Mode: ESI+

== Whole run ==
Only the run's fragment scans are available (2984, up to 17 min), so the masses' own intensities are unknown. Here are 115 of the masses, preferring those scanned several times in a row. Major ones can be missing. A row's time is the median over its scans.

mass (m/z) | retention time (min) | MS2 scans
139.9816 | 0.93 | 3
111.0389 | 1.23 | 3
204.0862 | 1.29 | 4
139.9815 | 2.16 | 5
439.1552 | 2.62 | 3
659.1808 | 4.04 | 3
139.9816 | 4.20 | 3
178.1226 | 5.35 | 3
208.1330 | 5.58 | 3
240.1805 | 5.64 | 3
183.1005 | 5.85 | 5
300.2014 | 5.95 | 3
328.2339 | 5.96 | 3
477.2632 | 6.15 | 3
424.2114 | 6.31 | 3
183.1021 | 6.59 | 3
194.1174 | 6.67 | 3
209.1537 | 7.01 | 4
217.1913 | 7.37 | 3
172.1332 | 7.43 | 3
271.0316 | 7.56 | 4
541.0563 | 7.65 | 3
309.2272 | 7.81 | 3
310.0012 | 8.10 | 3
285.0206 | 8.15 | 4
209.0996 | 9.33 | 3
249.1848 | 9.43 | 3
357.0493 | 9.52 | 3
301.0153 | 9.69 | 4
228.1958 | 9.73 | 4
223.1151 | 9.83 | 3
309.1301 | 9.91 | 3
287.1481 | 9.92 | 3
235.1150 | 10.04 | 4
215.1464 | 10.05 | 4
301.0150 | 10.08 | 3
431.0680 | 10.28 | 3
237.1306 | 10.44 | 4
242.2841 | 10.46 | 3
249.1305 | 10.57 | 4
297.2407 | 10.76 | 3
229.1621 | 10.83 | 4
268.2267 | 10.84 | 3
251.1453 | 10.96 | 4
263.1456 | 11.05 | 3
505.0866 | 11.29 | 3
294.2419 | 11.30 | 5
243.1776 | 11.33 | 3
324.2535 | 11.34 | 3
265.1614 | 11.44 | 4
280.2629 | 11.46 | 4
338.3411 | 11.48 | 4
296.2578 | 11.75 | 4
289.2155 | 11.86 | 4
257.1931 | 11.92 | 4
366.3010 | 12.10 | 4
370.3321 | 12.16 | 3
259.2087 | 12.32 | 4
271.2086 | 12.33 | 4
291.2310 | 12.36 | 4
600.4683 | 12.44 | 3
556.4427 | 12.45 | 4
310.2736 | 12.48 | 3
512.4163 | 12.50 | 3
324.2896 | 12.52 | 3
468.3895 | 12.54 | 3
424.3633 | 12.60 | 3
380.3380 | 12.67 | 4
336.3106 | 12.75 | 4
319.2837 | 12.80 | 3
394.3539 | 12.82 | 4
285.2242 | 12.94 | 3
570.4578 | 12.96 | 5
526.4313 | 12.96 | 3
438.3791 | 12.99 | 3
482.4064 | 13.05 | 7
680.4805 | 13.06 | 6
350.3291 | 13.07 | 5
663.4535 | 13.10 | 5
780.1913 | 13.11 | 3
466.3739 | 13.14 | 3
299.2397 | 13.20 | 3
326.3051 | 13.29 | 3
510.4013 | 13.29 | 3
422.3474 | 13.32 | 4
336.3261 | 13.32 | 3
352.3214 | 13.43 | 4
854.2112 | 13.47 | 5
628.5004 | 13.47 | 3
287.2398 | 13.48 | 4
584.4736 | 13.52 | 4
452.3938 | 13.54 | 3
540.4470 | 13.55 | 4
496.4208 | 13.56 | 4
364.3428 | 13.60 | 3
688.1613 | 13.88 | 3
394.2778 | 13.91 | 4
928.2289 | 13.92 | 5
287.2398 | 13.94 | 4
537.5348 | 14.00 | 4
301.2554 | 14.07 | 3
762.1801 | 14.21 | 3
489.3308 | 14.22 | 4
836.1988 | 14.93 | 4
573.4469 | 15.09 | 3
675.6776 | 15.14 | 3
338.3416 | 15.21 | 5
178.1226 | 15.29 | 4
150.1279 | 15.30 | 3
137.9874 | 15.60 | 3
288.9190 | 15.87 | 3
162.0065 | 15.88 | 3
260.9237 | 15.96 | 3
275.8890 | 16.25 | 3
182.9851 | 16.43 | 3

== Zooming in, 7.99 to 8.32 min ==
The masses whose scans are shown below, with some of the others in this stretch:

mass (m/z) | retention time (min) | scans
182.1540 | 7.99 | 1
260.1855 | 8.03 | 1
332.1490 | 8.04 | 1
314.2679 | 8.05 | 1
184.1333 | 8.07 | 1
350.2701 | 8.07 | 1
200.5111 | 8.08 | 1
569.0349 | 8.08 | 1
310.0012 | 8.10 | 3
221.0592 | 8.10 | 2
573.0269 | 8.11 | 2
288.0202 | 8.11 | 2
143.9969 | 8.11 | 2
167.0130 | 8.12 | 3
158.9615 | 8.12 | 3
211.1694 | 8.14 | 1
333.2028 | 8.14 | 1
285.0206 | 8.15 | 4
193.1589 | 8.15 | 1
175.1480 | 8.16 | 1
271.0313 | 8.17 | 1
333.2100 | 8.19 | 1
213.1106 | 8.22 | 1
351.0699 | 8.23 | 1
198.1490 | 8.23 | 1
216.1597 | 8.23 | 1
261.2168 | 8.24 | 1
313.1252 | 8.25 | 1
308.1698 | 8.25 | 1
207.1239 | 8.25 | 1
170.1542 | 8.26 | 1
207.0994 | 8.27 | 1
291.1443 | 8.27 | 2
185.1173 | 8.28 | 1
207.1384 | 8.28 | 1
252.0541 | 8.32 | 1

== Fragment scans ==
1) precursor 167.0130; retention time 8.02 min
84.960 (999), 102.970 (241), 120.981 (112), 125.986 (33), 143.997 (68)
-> Reads as inorganic or metal-containing ion. (p = 0.80)

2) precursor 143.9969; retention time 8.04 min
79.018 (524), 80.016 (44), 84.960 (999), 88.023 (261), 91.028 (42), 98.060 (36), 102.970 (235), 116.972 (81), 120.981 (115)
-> Likely calcium adduct ion: CaC3H6NO3+. (p = 0.58)

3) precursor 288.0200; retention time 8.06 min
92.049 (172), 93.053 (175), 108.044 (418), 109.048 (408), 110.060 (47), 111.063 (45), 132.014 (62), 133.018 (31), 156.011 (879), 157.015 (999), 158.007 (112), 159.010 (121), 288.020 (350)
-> Likely Cc1onc(NS(=O)(=O)c2ccc(N)cc2)c1Cl (C10H10ClN3O3S, [M+H]+). (p = 0.73).
Ranked candidates for C10H10ClN3O3S [M+H]+: Cc1onc(NS(=O)(=O)c2ccc(N)cc2)c1Cl, p=0.73; something else, p=0.27
Fragment ions: 92.049 C6H6N+ (C4H5ClN2O3S lost); 108.044 C6H6NO+ (C4H5ClN2O2S lost); 110.060 C6H8NO+ (C4H3ClN2O2S lost); 156.011 C6H6NO2S+ (C4H5ClN2O lost); 159.010 C6H7O3S+ (C4H4ClN3 lost); 288.020 C10H11ClN3O3S+ (precursor)

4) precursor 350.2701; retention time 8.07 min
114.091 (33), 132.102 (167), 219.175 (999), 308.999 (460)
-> C21H36NO3+; most likely C21H35NO3 as [M+H]+. No structure assigned. (p = 0.99). Class: Benzene and substituted derivatives.
Fragment ions: 132.102 C6H14NO2+; 219.175 C15H23O+ (C6H13NO2 lost)

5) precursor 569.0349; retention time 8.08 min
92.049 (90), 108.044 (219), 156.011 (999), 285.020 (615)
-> Composition C20H19Cl2N8O4S2+; not identified further. (p = 1.00). Class: Benzene and substituted derivatives.
Fragment ions: 92.049 C6H6N+; 108.044 C6H6NO+

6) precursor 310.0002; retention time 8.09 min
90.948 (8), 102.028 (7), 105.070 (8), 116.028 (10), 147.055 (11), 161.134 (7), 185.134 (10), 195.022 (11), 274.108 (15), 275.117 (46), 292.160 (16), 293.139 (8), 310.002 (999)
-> Appears at about the same time as scan 3, and the two masses fit one molecule, C10H10ClN3O3S, as [M+H]+ there and [M+Na]+ here. So this ion is probably C10H10ClN3NaO3S+.

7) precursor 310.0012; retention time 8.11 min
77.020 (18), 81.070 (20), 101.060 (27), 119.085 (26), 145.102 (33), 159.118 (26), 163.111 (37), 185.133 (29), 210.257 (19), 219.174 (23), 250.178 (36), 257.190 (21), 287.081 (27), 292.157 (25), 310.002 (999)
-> Comes out with scan 3, and together they fit one molecule, C10H10ClN3O3S, as [M+H]+ there and [M+Na]+ here. The ion is then C10H10ClN3NaO3S+.

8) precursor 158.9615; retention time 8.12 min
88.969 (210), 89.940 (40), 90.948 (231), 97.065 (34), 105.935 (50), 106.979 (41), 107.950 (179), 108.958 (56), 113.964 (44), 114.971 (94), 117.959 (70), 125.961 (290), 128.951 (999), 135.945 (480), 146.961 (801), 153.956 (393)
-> Reads as salt cluster ion. (p = 0.80)

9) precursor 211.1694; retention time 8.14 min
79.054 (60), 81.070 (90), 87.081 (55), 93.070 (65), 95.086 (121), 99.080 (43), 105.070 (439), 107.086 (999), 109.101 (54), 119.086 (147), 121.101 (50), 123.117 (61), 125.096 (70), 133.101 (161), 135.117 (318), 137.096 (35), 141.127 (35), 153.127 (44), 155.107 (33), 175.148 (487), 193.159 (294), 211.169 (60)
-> C13H23O2+; most likely C13H22O2 as [M+H]+. No structure assigned. (p = 0.88).
Fragment ions: 79.054 C6H7+ (C7H16O2 lost); 81.070 C6H9+ (C7H14O2 lost); 87.081 C5H11O+ (C8H12O lost); 93.070 C7H9+ (C6H14O2 lost); 95.086 C7H11+ (C6H12O2 lost); 99.080 C6H11O+ (C7H12O lost); 105.070 C8H9+; 107.086 C8H11+ (C5H12O2 lost); 109.101 C8H13+ (C5H10O2 lost); 121.101 C9H13+ (C4H10O2 lost); 123.117 C9H15+ (C4H8O2 lost); 125.096 C8H13O+ (C5H10O lost); 133.101 C10H13+; 135.117 C10H15+ (C3H8O2 lost); 153.127 C10H17O+ (C3H6O lost); 175.148 C13H19+ (2 H2O lost); 193.159 C13H21O+ (H2O lost); 211.169 C13H23O2+ (precursor)

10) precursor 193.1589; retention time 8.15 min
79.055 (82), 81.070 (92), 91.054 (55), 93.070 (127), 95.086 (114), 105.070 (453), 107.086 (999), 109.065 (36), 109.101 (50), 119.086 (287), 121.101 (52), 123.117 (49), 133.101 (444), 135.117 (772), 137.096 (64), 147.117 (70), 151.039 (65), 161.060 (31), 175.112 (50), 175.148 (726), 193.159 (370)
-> Elutes with scan 9, and the two masses fit one molecule, C13H22O2, as [M+H]+ there and [M+H-H2O]+ here. That would make the ion C13H21O+.
Fragment ions: 79.055 C6H7+ (C7H14O lost); 81.070 C6H9+ (C7H12O lost); 91.054 C7H7+ (C6H14O lost); 93.070 C7H9+ (C6H12O lost); 95.086 C7H11+ (C6H10O lost); 105.070 C8H9+ (C5H12O lost); 107.086 C8H11+ (C5H10O lost); 109.101 C8H13+ (C5H8O lost); 119.086 C9H11+ (C4H10O lost); 121.101 C9H13+ (C4H8O lost); 123.117 C9H15+ (C4H6O lost); 133.101 C10H13+ (C3H8O lost); 135.117 C10H15+ (C3H6O lost); 137.096 C9H13O+ (C4H8 lost); 147.117 C11H15+ (C2H6O lost); 175.148 C13H19+ (H2O lost); 193.159 C13H21O+ (precursor)

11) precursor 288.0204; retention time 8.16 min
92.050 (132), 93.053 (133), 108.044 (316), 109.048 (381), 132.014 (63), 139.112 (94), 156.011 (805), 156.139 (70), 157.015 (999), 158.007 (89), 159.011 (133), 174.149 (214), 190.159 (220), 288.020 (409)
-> [M+H]+ of C10H10ClN3O3S; best candidate, uncertain: Cc1onc(NS(=O)(=O)c2ccc(N)cc2)c1Cl. (p = 0.63).
Ranked candidates for C10H10ClN3O3S [M+H]+: Cc1onc(NS(=O)(=O)c2ccc(N)cc2)c1Cl, p=0.63; something else, p=0.37
Fragment ions: 92.050 C6H6N+ (C4H5ClN2O3S lost); 108.044 C6H6NO+ (C4H5ClN2O2S lost); 156.011 C6H6NO2S+ (C4H5ClN2O lost); 159.011 C6H7O3S+ (C4H4ClN3 lost); 288.020 C10H11ClN3O3S+ (precursor)

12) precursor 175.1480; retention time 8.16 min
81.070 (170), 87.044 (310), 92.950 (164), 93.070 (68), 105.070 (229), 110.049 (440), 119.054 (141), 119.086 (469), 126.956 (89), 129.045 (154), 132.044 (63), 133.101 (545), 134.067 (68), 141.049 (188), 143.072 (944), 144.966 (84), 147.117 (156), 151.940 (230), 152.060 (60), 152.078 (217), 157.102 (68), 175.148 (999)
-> Best ion formula, uncertain: C13H19+. Some main peaks are unassigned, so the spectrum may be mixed.

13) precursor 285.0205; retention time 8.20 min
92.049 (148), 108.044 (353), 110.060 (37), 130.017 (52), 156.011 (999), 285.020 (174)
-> Sulfachloropyridazine, C10H9ClN4O2S, [M+H]+, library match (level 2). SMILES Nc1ccc(S(=O)(=O)Nc2ccc(Cl)nn2)cc1. (Benzenoids > Benzene and substituted derivatives).
Fragment ions: 92.049 C6H6N+ (C4H4ClN3O2S lost); 108.044 C6H6NO+ (C4H4ClN3OS lost); 110.060 C6H8NO+ (C4H2ClN3OS lost); 130.017 C4H5ClN3+ (C6H5NO2S lost); 156.011 C6H6NO2S+ (C4H4ClN3 lost); 285.020 C10H10ClN4O2S+ (precursor)

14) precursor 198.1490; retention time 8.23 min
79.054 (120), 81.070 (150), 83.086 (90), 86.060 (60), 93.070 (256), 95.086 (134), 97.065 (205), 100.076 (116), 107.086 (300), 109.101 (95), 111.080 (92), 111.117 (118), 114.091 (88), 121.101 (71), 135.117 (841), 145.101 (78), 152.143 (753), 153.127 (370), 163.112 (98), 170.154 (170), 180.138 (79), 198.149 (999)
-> Composition C11H20NO2+; not identified further. (p = 1.00).
Fragment ions: 79.054 C6H7+ (C5H13NO2 lost); 81.070 C6H9+ (C5H11NO2 lost); 83.086 C6H11+ (C5H9NO2 lost); 86.060 C4H8NO+ (C7H12O lost); 93.070 C7H9+ (C4H11NO2 lost); 95.086 C7H11+ (C4H9NO2 lost); 97.065 C6H9O+ (C5H11NO lost); 100.076 C5H10NO+ (C6H10O lost); 107.086 C8H11+ (C3H9NO2 lost); 109.101 C8H13+ (C3H7NO2 lost); 111.080 C7H11O+ (C4H9NO lost); 111.117 C8H15+ (C3H5NO2 lost); 114.091 C6H12NO+ (C5H8O lost); 121.101 C9H13+ (C2H7NO2 lost); 135.117 C10H15+ (CH5NO2 lost); 145.101 C11H13+ (2 H2O + NH3 lost); 152.143 C10H18N+ (CH2O2 lost); 153.127 C10H17O+ (CH3NO lost); 163.112 C11H15O+ (H2O + NH3 lost); 170.154 C10H20NO+ (CO lost); 180.138 C11H18NO+ (H2O lost); 198.149 C11H20NO2+ (precursor)

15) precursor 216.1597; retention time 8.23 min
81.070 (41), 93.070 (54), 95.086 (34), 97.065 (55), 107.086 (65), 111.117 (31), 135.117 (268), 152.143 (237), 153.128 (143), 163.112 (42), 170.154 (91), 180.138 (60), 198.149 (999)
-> C11H22NO3+; most likely C11H21NO3 as [M+H]+. No structure assigned. (p = 1.00).
Ranked candidates for C11H21NO3 [M+H]+: 11-amino-11-oxoundecanoic acid, NC(=O)CCCCCCCCCC(=O)O (in silico), p=0.19; 11-amino-2-oxoundecanoic acid, NCCCCCCCCCC(=O)C(=O)O, p=0.03; something else, p=0.78
Fragment ions: 81.070 C6H9+ (C5H13NO3 lost); 93.070 C7H9+; 97.065 C6H9O+ (C5H13NO2 lost); 107.086 C8H11+; 135.117 C10H15+; 152.143 C10H18N+ (CH2O2 + H2O lost); 153.128 C10H17O+ (CH5NO2 lost); 163.112 C11H15O+ (2 H2O + NH3 lost); 170.154 C10H20NO+ (CH2O2 lost); 180.138 C11H18NO+ (2 H2O lost); 198.149 C11H20NO2+ (H2O lost)

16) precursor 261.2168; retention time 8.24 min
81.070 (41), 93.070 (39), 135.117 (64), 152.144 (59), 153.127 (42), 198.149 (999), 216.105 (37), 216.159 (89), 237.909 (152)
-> Composition C13H29N2O3+; not identified further. (p = 0.98).
Ranked candidates for C13H25NO3 [M+NH4]+: CN(C)C(=O)CCCCCCCCCC(=O)O (in silico), p=0.17; 11-(ethylamino)-11-oxoundecanoic acid, CCNC(=O)CCCCCCCCCC(=O)O, p=0.05; something else, p=0.78
Fragment ions: 81.070 C6H9+; 135.117 C10H15+; 152.144 C10H18N+; 153.127 C10H17O+; 198.149 C11H20NO2+; 216.159 C11H22NO3+ (C2H7N lost)

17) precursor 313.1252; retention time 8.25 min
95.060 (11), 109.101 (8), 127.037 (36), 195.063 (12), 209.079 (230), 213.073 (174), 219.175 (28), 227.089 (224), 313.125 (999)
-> C13H22NaO7+; most likely C13H22O7 as [M+Na]+. No structure assigned. (p = 0.99).
Ranked candidates for C13H22O7 [M+Na]+: COC(=O)CC(C)OC(=O)CC(C)OC(=O)CC(C)O, p=0.13; something else, p=0.87
Fragment ions: 127.037 C4H8NaO3+ (C9H14O4 lost); 195.063 C8H12NaO4+ (C5H10O3 lost); 209.079 C9H14NaO4+ (C4H8O3 lost); 213.073 C8H14NaO5+ (C5H8O2 lost); 227.089 C9H16NaO5+ (C4H6O2 lost); 313.125 C13H22NaO7+ (precursor)

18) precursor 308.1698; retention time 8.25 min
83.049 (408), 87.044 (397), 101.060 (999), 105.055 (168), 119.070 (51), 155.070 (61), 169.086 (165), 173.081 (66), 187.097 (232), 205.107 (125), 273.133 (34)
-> Appears at about the same time as scan 17, and the two masses fit one molecule, C13H22O7, as [M+Na]+ there and [M+NH4]+ here. So this ion is probably C13H26NO7+.
Ranked candidates for C13H22O7 [M+NH4]+: COC(=O)CC(C)OC(=O)CC(C)OC(=O)CC(C)O, p=0.13; 3-[3-(4-hydroxybutanoyloxy)pentanoyloxy]butanoic acid, CCC(CC(=O)OC(C)CC(=O)O)OC(=O)CCCO, p=0.04; something else, p=0.83
Fragment ions: 83.049 C5H7O+; 87.044 C4H7O2+; 101.060 C5H9O2+; 105.055 C4H9O3+; 119.070 C5H11O3+ (C8H15NO4 lost); 155.070 C8H11O3+; 169.086 C9H13O3+; 173.081 C8H13O4+ (C5H13NO3 lost); 187.097 C9H15O4+ (C4H11NO3 lost); 205.107 C9H17O5+ (C4H9NO2 lost)

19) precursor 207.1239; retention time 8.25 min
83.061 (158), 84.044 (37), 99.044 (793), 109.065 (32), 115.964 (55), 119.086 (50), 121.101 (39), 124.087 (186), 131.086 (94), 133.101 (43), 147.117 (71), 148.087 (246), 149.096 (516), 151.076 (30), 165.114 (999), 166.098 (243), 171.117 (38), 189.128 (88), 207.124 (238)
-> C10H15N4O+; most likely C10H14N4O as [M+H]+. No structure assigned. This scan alone may not settle the call. (p = 0.77).
Fragment ions: 83.061 C4H7N2+ (C6H8N2O lost); 124.087 C6H10N3+ (C4H5NO lost); 148.087 C8H10N3+ (C2H5NO lost); 165.114 C8H13N4+ (C2H2O lost); 166.098 C8H12N3O+ (C2H3N lost); 207.124 C10H15N4O+ (precursor)

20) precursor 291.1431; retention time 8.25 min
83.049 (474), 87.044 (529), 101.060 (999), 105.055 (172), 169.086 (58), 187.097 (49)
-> Appears at about the same time as scan 17, and together they fit one molecule, C13H22O7, as [M+Na]+ there and [M+H]+ here. That would make the ion C13H23O7+.
Fragment ions: 83.049 C5H7O+; 87.044 C4H7O2+; 101.060 C5H9O2+ (C8H14O5 lost); 105.055 C4H9O3+ (C9H14O4 lost); 169.086 C9H13O3+ (C4H10O4 lost); 187.097 C9H15O4+ (C4H8O3 lost)

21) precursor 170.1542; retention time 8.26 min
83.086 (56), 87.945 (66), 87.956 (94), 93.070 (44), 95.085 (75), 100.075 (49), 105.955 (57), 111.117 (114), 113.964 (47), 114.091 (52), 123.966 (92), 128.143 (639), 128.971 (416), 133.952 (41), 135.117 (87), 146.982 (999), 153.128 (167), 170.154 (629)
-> C10H20NO+; most likely C10H19NO as [M+H]+. No structure assigned.

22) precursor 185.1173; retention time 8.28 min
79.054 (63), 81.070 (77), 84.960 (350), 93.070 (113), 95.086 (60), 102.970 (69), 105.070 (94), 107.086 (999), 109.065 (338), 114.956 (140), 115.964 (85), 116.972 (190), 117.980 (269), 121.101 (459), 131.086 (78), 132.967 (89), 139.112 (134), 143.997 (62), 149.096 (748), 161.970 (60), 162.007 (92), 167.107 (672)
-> Composition C10H17O3+; not identified further. (p = 1.00).
Fragment ions: 79.054 C6H7+ (C4H10O3 lost); 81.070 C6H9+ (C4H8O3 lost); 93.070 C7H9+ (C3H8O3 lost); 95.086 C7H11+ (C3H6O3 lost); 105.070 C8H9+; 107.086 C8H11+ (C2H6O3 lost); 109.065 C7H9O+ (C3H8O2 lost); 121.101 C9H13+ (CH2O2 + H2O lost); 131.086 C10H11+ (3 H2O lost); 139.112 C9H15O+ (CH2O2 lost); 149.096 C10H13O+ (2 H2O lost); 167.107 C10H15O2+ (H2O lost)

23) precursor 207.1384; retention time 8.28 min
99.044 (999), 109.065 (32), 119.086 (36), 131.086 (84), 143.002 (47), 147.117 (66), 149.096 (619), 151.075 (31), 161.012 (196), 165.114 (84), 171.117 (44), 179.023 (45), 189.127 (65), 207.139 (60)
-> Composition C13H19O2+; not identified further. (p = 0.99).
Fragment ions: 99.044 C5H7O2+ (C8H12 lost); 131.086 C10H11+ (C3H8O2 lost); 147.117 C11H15+ (C2H4O2 lost); 149.096 C10H13O+ (C3H6O lost); 171.117 C13H15+ (2 H2O lost); 189.127 C13H17O+ (H2O lost); 207.139 C13H19O2+ (precursor)

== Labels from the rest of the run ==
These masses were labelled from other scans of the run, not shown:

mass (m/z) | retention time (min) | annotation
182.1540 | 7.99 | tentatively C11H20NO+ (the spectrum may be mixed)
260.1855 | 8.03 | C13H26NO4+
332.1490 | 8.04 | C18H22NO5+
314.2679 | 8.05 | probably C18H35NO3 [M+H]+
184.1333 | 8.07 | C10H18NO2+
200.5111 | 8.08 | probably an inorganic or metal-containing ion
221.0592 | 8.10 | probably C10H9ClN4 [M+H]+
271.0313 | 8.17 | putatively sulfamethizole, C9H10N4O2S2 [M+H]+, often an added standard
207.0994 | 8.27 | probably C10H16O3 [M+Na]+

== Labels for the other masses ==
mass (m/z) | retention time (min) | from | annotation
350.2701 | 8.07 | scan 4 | probably C21H35NO3 [M+H]+
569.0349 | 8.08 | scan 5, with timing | probably [2M+H]+ of the molecule that gives 285.0206 (putatively Sulfachloropyridazine), often an added standard
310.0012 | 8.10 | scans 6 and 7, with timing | probably [M+Na]+ of the molecule that gives 288.0202 (likely Cc1onc(NS(=O)(=O)c2ccc(N)cc2)c1Cl), often an added standard
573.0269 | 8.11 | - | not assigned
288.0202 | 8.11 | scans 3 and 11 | likely Cc1onc(NS(=O)(=O)c2ccc(N)cc2)c1Cl, C10H10ClN3O3S [M+H]+, often an added standard
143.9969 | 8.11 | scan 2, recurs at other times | probably a calcium adduct ion (perhaps background, or a peak's tail)
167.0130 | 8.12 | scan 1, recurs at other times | probably an inorganic or metal-containing ion (perhaps background, or a peak's tail)
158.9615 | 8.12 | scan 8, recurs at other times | probably a salt cluster ion (perhaps background, or a peak's tail)
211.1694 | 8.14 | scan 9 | probably C13H22O2 [M+H]+
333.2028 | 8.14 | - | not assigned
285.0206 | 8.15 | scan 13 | putatively Sulfachloropyridazine, C10H9ClN4O2S [M+H]+, often an added standard
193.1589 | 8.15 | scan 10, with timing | probably [M+H-H2O]+ of the molecule that gives 211.1694 (C13H22O2)
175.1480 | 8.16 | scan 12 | tentatively C13H19+ (the spectrum may be mixed)
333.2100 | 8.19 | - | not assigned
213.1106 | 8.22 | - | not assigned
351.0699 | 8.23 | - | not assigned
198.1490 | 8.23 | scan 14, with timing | probably [M+H-H2O]+ of the molecule that gives 216.1597 (C11H21NO3)
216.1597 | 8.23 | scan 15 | probably C11H21NO3 [M+H]+
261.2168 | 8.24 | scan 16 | C13H29N2O3+
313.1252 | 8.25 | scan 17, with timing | probably [M+Na]+ of the molecule that gives 291.1443 (C13H22O7)
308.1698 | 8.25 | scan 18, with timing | probably [M+NH4]+ of the molecule that gives 291.1443 (C13H22O7)
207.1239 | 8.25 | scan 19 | probably C10H14N4O [M+H]+
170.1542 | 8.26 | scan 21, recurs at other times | probably C10H19NO [M+H]+ (perhaps background, or a peak's tail)
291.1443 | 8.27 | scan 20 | probably C13H22O7 [M+H]+
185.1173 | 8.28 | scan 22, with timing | probably [M+H]+ of the molecule that gives 207.0994 (C10H16O3)
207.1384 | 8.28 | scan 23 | C13H19O2+
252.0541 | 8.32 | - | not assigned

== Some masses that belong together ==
- At 8.11 min, 2 masses probably come from one molecule, likely Cc1onc(NS(=O)(=O)c2ccc(N)cc2)c1Cl (C10H10ClN3O3S), often an added standard: 288.0202 [M+H]+ and 310.0012 [M+Na]+.
- At 8.14 min, 2 masses probably come from one molecule, C13H22O2: 211.1694 [M+H]+ and 193.1589 [M+H-H2O]+.
- At 8.15 min, 2 masses probably come from one molecule, putatively Sulfachloropyridazine (C10H9ClN4O2S), often an added standard: 285.0206 [M+H]+ and 569.0349 [2M+H]+.
- At 8.23 min, 2 masses probably come from one molecule, C11H21NO3: 216.1597 [M+H]+ and 198.1490 [M+H-H2O]+.
- At 8.27 min, 2 masses probably come from one molecule, C10H16O3: 207.0994 [M+Na]+ and 185.1173 [M+H]+.
- At 8.27 min, 3 masses probably come from one molecule, C13H22O7: 291.1443 [M+H]+, 313.1252 [M+Na]+ and 308.1698 [M+NH4]+.